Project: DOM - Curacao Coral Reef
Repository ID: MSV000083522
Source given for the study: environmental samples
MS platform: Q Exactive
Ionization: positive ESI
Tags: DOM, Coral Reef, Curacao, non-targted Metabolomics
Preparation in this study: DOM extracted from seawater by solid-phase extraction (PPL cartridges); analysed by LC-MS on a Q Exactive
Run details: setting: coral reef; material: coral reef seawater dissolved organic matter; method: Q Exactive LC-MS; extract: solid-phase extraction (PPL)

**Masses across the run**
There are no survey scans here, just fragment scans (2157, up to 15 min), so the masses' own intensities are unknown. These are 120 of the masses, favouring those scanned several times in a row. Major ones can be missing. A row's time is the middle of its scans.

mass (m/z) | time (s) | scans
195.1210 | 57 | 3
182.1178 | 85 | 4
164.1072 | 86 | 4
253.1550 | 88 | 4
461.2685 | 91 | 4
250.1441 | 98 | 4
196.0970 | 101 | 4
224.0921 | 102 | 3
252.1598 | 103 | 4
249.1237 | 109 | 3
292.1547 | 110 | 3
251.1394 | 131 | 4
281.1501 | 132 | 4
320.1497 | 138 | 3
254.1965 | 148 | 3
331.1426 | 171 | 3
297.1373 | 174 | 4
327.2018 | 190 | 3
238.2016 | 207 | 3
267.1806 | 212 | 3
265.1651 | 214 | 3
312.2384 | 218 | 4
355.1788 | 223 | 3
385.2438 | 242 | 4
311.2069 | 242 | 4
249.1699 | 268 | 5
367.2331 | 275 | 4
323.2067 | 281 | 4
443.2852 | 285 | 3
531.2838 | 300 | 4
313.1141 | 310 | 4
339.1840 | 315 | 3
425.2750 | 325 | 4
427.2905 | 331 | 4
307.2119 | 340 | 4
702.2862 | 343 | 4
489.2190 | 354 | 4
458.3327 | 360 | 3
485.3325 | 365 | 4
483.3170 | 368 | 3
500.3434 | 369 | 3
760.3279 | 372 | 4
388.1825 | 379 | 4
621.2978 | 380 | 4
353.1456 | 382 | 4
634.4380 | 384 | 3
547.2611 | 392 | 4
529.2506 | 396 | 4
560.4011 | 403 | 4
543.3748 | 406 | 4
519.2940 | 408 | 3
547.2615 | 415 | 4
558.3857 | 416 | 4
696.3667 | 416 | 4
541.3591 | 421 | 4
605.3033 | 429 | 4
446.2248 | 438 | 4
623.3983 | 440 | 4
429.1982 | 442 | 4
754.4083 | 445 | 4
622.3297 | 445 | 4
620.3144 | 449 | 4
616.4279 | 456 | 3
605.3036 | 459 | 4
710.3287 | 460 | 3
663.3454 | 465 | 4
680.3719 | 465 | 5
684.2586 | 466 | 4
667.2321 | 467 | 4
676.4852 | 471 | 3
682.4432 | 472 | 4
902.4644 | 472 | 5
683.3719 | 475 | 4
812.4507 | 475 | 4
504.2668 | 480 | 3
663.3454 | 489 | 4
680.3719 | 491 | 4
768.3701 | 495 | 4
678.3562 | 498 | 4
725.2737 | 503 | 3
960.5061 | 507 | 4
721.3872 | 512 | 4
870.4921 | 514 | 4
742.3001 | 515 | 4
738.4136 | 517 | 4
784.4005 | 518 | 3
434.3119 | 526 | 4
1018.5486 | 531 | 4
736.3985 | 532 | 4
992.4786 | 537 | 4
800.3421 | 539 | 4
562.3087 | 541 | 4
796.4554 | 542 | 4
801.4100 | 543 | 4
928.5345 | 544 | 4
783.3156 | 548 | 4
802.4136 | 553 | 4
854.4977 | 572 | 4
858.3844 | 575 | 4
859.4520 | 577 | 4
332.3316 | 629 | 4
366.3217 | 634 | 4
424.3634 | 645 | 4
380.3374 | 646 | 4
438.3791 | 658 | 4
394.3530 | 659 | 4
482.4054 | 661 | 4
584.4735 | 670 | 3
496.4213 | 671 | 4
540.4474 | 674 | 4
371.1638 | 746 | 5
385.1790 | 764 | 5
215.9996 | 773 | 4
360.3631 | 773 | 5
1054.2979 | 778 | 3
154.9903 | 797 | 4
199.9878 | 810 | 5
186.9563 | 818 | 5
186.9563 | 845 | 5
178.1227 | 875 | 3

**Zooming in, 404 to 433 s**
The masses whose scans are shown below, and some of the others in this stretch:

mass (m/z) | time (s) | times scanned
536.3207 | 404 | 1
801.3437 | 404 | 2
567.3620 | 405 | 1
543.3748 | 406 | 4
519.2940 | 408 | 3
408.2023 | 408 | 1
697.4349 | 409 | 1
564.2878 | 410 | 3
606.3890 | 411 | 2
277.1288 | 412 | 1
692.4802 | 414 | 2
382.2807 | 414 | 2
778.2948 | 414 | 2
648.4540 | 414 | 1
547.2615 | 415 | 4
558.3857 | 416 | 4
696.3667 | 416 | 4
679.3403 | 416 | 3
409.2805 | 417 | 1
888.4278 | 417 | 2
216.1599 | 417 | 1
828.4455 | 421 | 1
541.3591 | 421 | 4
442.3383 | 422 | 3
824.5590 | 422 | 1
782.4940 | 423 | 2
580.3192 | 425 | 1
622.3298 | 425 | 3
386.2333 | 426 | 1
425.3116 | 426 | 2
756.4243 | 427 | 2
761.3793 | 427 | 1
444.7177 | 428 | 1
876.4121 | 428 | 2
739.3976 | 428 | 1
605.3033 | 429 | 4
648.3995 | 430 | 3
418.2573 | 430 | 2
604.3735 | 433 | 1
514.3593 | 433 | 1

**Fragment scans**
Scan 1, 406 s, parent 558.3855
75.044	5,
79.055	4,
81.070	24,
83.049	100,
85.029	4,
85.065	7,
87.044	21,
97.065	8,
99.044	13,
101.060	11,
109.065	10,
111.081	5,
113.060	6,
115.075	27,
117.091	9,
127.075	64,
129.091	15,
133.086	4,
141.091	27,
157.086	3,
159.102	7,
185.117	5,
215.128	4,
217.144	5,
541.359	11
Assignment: Likely formula C26H52O11 ([M+NH4]+, ion C26H56NO11+).
Peaks: m/z 75.044 C3H7O2+ | m/z 81.070 C6H9+ | m/z 83.049 C5H7O+ | m/z 85.029 C4H5O2+ | m/z 85.065 C5H9O+ | m/z 87.044 C4H7O2+ | m/z 97.065 C6H9O+ | m/z 99.044 C5H7O2+ | m/z 101.060 C5H9O2+ | m/z 109.065 C7H9O+ | m/z 111.081 C7H11O+ | m/z 113.060 C6H9O2+ | m/z 115.075 C6H11O2+ | m/z 117.091 C6H13O2+ | m/z 127.075 C7H11O2+ | m/z 129.091 C7H13O2+ | m/z 133.086 C6H13O3+ | m/z 141.091 C8H13O2+ | m/z 159.102 C8H15O3+ | m/z 185.117 C10H17O3+ | m/z 217.144 C11H21O4+ | m/z 541.359 C26H53O11+ (NH3 lost)

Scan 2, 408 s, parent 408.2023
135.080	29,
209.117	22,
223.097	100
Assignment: Likely formula C21H26O7 ([M+NH4]+, ion C21H30NO7+).
Peaks: m/z 135.080 C9H11O+ | m/z 209.117 C12H17O3+ | m/z 223.097 C12H15O4+
Possible structures for C21H26O7 [M+NH4]+ (probability): CC(C)(c1ccc(OCC(O)CO)cc1)c1ccc(OCC(O)C(=O)O)cc1 (in silico) 0.23 | none of these 0.77

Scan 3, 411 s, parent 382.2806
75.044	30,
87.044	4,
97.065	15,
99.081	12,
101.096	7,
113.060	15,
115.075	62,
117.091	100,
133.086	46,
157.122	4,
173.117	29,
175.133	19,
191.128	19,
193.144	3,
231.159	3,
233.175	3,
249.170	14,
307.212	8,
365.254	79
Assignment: Likely formula C18H36O7 ([M+NH4]+, ion C18H40NO7+).
Peaks: m/z 75.044 C3H7O2+ | m/z 87.044 C4H7O2+ | m/z 97.065 C6H9O+ | m/z 99.081 C6H11O+ | m/z 101.096 C6H13O+ | m/z 113.060 C6H9O2+ | m/z 115.075 C6H11O2+ | m/z 117.091 C6H13O2+ | m/z 133.086 C6H13O3+ | m/z 157.122 C9H17O2+ | m/z 173.117 C9H17O3+ | m/z 175.133 C9H19O3+ | m/z 191.128 C9H19O4+ | m/z 249.170 C12H25O5+ | m/z 307.212 C15H31O6+ (C3H9NO lost) | m/z 365.254 C18H37O7+ (NH3 lost)

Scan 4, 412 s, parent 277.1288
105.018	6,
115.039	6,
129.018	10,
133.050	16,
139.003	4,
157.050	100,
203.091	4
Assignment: [M+H]+, C12H20O7, CCOC(=O)CC(O)(CC(=O)OCC)C(=O)OCC, Triethyl citrate [level 2].
Peaks: m/z 105.018 C3H5O4+ | m/z 115.039 C5H7O3+ | m/z 129.018 C5H5O4+ | m/z 133.050 C5H9O4+ | m/z 157.050 C7H9O4+ | m/z 203.091 C9H15O5+ (C3H6O2 lost)

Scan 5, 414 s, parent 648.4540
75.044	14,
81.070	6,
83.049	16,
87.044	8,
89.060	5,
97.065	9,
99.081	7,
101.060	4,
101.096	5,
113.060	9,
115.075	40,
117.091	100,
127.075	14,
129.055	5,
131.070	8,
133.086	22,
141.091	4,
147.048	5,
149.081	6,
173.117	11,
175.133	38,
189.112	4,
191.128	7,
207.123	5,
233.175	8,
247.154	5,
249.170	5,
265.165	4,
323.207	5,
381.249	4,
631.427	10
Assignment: Likely formula C30H62O13 ([M+NH4]+, ion C30H66NO13+).
Peaks: m/z 75.044 C3H7O2+ | m/z 81.070 C6H9+ | m/z 83.049 C5H7O+ | m/z 87.044 C4H7O2+ | m/z 89.060 C4H9O2+ | m/z 97.065 C6H9O+ | m/z 99.081 C6H11O+ | m/z 101.060 C5H9O2+ | m/z 101.096 C6H13O+ | m/z 113.060 C6H9O2+ | m/z 115.075 C6H11O2+ | m/z 117.091 C6H13O2+ | m/z 127.075 C7H11O2+ | m/z 129.055 C6H9O3+ | m/z 131.070 C6H11O3+ | m/z 133.086 C6H13O3+ | m/z 141.091 C8H13O2+ | m/z 149.081 C6H13O4+ | m/z 173.117 C9H17O3+ | m/z 175.133 C9H19O3+ | m/z 191.128 C9H19O4+ | m/z 207.123 C9H19O5+ | m/z 233.175 C12H25O4+ | m/z 247.154 C12H23O5+ | m/z 249.170 C12H25O5+ | m/z 323.207 C15H31O7+ | m/z 631.427 C30H63O13+ (NH3 lost)

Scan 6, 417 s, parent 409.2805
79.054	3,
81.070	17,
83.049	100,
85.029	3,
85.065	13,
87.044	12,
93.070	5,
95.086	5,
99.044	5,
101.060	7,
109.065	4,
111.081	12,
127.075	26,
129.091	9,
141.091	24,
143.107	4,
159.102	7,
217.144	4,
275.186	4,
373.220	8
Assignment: Likely formula C20H40O8 ([M+H]+, ion C20H41O8+).
Peaks: m/z 81.070 C6H9+ | m/z 83.049 C5H7O+ | m/z 85.065 C5H9O+ | m/z 87.044 C4H7O2+ | m/z 93.070 C7H9+ | m/z 95.086 C7H11+ | m/z 99.044 C5H7O2+ | m/z 101.060 C5H9O2+ | m/z 109.065 C7H9O+ | m/z 111.081 C7H11O+ | m/z 127.075 C7H11O2+ | m/z 129.091 C7H13O2+ | m/z 141.091 C8H13O2+ | m/z 159.102 C8H15O3+ | m/z 275.186 C14H27O5+

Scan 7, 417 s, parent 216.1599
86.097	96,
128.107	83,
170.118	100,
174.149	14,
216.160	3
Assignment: Putatively Ethyl 3-(N-butylacetamido)propionate (C11H21NO3, [M+H]+): CCCCN(CCC(=O)OCC)C(C)=O.
Peaks: m/z 86.097 C5H12N+ | m/z 128.107 C7H14NO+ (C4H8O2 lost) | m/z 170.118 C9H16NO2+ (C2H6O lost) | m/z 174.149 C9H20NO2+ (C2H2O lost) | m/z 216.160 precursor

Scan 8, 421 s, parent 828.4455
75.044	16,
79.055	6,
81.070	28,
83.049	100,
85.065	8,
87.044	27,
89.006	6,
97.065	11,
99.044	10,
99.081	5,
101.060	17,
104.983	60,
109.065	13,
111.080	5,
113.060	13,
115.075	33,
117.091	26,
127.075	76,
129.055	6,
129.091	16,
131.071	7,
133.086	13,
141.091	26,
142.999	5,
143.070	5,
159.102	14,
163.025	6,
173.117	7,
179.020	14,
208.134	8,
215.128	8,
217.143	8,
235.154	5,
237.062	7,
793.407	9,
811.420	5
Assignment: Small ions: 173.117 C9H17O3+, 159.102 C8H15O3+, 141.091 C8H13O2+, 133.086 C6H13O3+, 131.071 C6H11O3+, 129.091 C7H13O2+, 129.055 C6H9O3+, 127.075 C7H11O2+, 117.091 C6H13O2+, 115.075 C6H11O2+, 113.060 C6H9O2+, 111.080 C7H11O+, 109.065 C7H9O+, 101.060 C5H9O2+, 99.044 C5H7O2+, 97.065 C6H9O+, 87.044 C4H7O2+, 85.065 C5H9O+, 83.049 C5H7O+, 81.070 C6H9+, 79.055 C6H7+, 75.044 C3H7O2+. No formula scored well. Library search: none.

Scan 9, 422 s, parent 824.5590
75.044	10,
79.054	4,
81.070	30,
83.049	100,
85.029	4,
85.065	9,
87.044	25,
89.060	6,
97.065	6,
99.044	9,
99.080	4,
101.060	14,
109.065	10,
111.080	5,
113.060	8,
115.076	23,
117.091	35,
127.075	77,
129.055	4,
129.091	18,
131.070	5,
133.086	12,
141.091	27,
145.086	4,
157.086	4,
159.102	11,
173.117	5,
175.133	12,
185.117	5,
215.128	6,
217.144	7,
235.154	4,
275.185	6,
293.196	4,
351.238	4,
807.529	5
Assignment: Small ions: 173.117 C9H17O3+, 159.102 C8H15O3+, 141.091 C8H13O2+, 133.086 C6H13O3+, 131.070 C6H11O3+, 129.091 C7H13O2+, 127.075 C7H11O2+, 117.091 C6H13O2+, 115.076 C6H11O2+, 113.060 C6H9O2+, 109.065 C7H9O+, 101.060 C5H9O2+, 99.044 C5H7O2+, 97.065 C6H9O+, 89.060 C4H9O2+, 87.044 C4H7O2+, 85.065 C5H9O+, 83.049 C5H7O+, 81.070 C6H9+, 75.044 C3H7O2+. No formula scored well. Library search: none.

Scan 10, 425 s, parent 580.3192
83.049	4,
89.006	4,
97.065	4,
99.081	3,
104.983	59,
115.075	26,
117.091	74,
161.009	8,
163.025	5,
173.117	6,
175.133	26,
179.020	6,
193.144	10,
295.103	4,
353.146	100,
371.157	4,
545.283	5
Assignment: Small ions: 173.117 C9H17O3+, 117.091 C6H13O2+, 115.075 C6H11O2+. No formula scored well. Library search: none.

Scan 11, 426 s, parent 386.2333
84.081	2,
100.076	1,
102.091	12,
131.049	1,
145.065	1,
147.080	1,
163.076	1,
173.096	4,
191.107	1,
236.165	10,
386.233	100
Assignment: Tentatively CN(C)CC(O)COc1ccc(C(C)(C)c2ccc(OCC3CO3)cc2)cc1 (C23H31NO4, [M+H]+).
Peaks: m/z 84.081 C5H10N+ | m/z 100.076 C5H10NO+ | m/z 102.091 C5H12NO+ | m/z 131.049 C9H7O+ | m/z 145.065 C10H9O+ | m/z 147.080 C10H11O+ | m/z 163.076 C10H11O2+ | m/z 173.096 C12H13O+ | m/z 191.107 C12H15O2+ | m/z 236.165 C14H22NO2+ | m/z 386.233 precursor
Possible structures for C23H31NO4 [M+H]+ (probability): CN(C)CC(O)COc1ccc(C(C)(C)c2ccc(OCC3CO3)cc2)cc1 0.52 | none of these 0.48

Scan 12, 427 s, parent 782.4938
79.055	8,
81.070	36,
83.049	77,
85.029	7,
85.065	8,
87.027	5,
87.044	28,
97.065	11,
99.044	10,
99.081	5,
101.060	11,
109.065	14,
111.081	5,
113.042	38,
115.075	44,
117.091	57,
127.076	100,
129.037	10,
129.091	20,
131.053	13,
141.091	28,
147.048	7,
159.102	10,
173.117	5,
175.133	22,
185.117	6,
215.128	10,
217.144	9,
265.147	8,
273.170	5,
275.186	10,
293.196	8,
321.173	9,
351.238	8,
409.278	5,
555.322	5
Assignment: Small ions: 173.117 C9H17O3+, 159.102 C8H15O3+, 141.091 C8H13O2+, 129.091 C7H13O2+, 127.076 C7H11O2+, 117.091 C6H13O2+, 115.075 C6H11O2+, 109.065 C7H9O+, 101.060 C5H9O2+, 99.044 C5H7O2+, 97.065 C6H9O+, 87.044 C4H7O2+, 85.065 C5H9O+, 85.029 C4H5O2+, 83.049 C5H7O+, 81.070 C6H9+, 79.055 C6H7+. No formula scored well. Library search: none.

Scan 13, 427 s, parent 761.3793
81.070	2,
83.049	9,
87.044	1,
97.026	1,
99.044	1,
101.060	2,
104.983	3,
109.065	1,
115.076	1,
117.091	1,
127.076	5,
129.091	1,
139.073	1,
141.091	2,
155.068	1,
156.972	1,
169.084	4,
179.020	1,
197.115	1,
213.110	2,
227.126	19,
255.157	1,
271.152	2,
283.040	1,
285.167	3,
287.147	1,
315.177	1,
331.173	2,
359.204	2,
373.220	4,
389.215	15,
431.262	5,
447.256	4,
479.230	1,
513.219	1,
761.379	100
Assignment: Small ions: 141.091 C8H13O2+, 129.091 C7H13O2+, 127.076 C7H11O2+, 115.076 C6H11O2+, 109.065 C7H9O+, 101.060 C5H9O2+, 87.044 C4H7O2+, 83.049 C5H7O+, 81.070 C6H9+. No formula scored well. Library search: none.

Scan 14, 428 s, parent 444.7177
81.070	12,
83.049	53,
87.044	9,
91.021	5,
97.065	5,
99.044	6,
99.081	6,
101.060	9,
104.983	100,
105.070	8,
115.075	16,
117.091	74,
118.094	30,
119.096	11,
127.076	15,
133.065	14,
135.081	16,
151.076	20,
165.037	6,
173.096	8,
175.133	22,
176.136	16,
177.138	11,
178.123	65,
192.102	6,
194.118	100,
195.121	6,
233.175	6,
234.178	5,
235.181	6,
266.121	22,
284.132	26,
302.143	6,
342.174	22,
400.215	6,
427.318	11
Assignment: Small ions: 151.076 C9H11O2+, 135.081 C9H11O+, 127.076 C7H11O2+, 117.091 C6H13O2+, 115.075 C6H11O2+, 105.070 C8H9+, 101.060 C5H9O2+, 99.081 C6H11O+, 99.044 C5H7O2+, 97.065 C6H9O+, 87.044 C4H7O2+, 83.049 C5H7O+, 81.070 C6H9+. No formula scored well. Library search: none.

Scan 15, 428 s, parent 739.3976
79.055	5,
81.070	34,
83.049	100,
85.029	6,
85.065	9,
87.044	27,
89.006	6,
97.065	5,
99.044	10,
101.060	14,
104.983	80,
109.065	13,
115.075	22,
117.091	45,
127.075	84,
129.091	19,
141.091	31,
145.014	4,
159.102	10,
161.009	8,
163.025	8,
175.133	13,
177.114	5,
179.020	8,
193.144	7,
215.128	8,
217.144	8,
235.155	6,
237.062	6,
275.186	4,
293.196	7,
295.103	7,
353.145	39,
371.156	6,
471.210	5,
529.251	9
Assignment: Candidate ion formulas, none certain: C45H59N2O3S2+ 0.56. The first would be C45H58N2O3S2 as [M+H]+. Assuming C45H59N2O3S2+: assigned product ions: 529.251 C32H37N2O3S+, 471.210 C29H31N2O2S+, 293.196 C15H33OS2+, 275.186 C15H31S2+, 237.062 C9H17O3S2+, 235.155 C12H27S2+, 179.020 C6H11O2S2+, 175.133 C9H19O3+, 163.025 C6H11OS2+, 161.009 C6H9OS2+, 159.102 C8H15O3+, 145.014 C6H9S2+, 141.091 C8H13O2+, 129.091 C7H13O2+, 127.075 C7H11O2+, 117.091 C6H13O2+, 115.075 C6H11O2+, 109.065 C7H9O+, 104.983 C3H5S2+, 101.060 C5H9O2+, 99.044 C5H7O2+, 97.065 C6H9O+, 89.006 C3H5OS+, 87.044 C4H7O2+, 85.065 C5H9O+, 85.029 C4H5O2+, 83.049 C5H7O+, 81.070 C6H9+, 79.055 C6H7+. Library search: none.

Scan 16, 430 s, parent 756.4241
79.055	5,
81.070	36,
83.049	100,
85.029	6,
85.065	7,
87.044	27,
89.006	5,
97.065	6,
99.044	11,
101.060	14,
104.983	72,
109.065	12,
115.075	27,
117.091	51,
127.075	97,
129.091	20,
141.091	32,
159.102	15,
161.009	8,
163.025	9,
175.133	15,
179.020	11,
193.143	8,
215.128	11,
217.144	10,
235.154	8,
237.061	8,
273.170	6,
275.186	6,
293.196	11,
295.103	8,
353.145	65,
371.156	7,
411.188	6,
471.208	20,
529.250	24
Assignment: Small ions: 159.102 C8H15O3+, 141.091 C8H13O2+, 129.091 C7H13O2+, 127.075 C7H11O2+, 117.091 C6H13O2+, 115.075 C6H11O2+, 109.065 C7H9O+, 101.060 C5H9O2+, 99.044 C5H7O2+, 97.065 C6H9O+, 87.044 C4H7O2+, 85.065 C5H9O+, 85.029 C4H5O2+, 83.049 C5H7O+, 81.070 C6H9+, 79.055 C6H7+. No formula scored well. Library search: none.

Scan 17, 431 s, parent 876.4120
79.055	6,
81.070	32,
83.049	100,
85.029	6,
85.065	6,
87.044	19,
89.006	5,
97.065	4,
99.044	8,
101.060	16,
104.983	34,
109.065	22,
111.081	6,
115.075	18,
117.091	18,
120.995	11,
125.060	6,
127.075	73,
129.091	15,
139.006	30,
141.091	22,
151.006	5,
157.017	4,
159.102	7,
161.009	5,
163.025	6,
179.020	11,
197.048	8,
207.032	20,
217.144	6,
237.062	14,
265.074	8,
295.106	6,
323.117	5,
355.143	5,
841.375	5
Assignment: Small ions: 159.102 C8H15O3+, 141.091 C8H13O2+, 129.091 C7H13O2+, 127.075 C7H11O2+, 125.060 C7H9O2+, 117.091 C6H13O2+, 115.075 C6H11O2+, 111.081 C7H11O+, 109.065 C7H9O+, 101.060 C5H9O2+, 99.044 C5H7O2+, 87.044 C4H7O2+, 85.065 C5H9O+, 85.029 C4H5O2+, 83.049 C5H7O+, 81.070 C6H9+, 79.055 C6H7+. No formula scored well. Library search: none.

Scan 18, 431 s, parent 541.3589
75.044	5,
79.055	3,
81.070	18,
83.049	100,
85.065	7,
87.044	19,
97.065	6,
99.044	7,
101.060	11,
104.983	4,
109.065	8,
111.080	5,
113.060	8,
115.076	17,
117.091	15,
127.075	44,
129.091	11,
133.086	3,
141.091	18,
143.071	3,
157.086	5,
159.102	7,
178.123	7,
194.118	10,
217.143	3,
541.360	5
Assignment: Tentative composition C26H53O11+.
Peaks: m/z 75.044 C3H7O2+ | m/z 81.070 C6H9+ | m/z 83.049 C5H7O+ | m/z 85.065 C5H9O+ | m/z 87.044 C4H7O2+ | m/z 97.065 C6H9O+ | m/z 99.044 C5H7O2+ | m/z 101.060 C5H9O2+ | m/z 109.065 C7H9O+ | m/z 111.080 C7H11O+ | m/z 113.060 C6H9O2+ | m/z 115.076 C6H11O2+ | m/z 117.091 C6H13O2+ | m/z 127.075 C7H11O2+ | m/z 129.091 C7H13O2+ | m/z 141.091 C8H13O2+ | m/z 157.086 C8H13O3+ | m/z 159.102 C8H15O3+ | m/z 541.360 precursor

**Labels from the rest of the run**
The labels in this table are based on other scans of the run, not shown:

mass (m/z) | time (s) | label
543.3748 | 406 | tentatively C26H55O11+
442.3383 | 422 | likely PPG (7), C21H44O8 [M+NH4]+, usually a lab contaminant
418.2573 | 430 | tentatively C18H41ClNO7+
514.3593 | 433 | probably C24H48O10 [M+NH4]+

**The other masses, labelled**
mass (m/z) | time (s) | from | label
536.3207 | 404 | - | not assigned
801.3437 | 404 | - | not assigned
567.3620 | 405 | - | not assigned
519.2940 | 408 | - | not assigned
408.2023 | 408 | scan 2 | probably C21H26O7 [M+NH4]+
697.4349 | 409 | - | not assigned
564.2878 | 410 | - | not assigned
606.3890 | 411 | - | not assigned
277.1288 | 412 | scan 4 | putatively Triethyl citrate, C12H20O7 [M+H]+, usually a lab contaminant
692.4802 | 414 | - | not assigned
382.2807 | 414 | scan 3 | probably C18H36O7 [M+NH4]+
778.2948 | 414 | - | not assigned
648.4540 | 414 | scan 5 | probably C30H62O13 [M+NH4]+
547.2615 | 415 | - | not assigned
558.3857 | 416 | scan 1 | probably C26H52O11 [M+NH4]+
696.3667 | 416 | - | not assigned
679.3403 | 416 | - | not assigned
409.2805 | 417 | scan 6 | probably C20H40O8 [M+H]+
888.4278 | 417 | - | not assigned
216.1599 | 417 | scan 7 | putatively Ethyl 3-(N-butylacetamido)propionate, C11H21NO3 [M+H]+
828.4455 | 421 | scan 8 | not assigned
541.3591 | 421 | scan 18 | tentatively C26H53O11+
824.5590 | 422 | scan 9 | not assigned
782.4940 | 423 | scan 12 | not assigned
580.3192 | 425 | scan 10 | not assigned
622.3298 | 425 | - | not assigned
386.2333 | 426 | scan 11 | tentatively CN(C)CC(O)COc1ccc(C(C)(C)c2ccc(OCC3CO3)cc2)cc1, C23H31NO4 [M+H]+
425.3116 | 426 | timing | probably [M+H]+ of the molecule that gives 442.3383 (likely PPG (7)), usually a lab contaminant
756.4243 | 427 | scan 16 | not assigned
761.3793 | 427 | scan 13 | not assigned
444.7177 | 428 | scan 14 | not assigned
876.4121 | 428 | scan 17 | not assigned
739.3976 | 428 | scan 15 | not assigned
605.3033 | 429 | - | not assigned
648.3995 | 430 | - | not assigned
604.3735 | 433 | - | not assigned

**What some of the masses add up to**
- At 422 s, 2 masses probably come from one molecule, likely PPG (7) (C21H44O8), usually a lab contaminant: 442.3383 [M+NH4]+ and 425.3116 [M+H]+.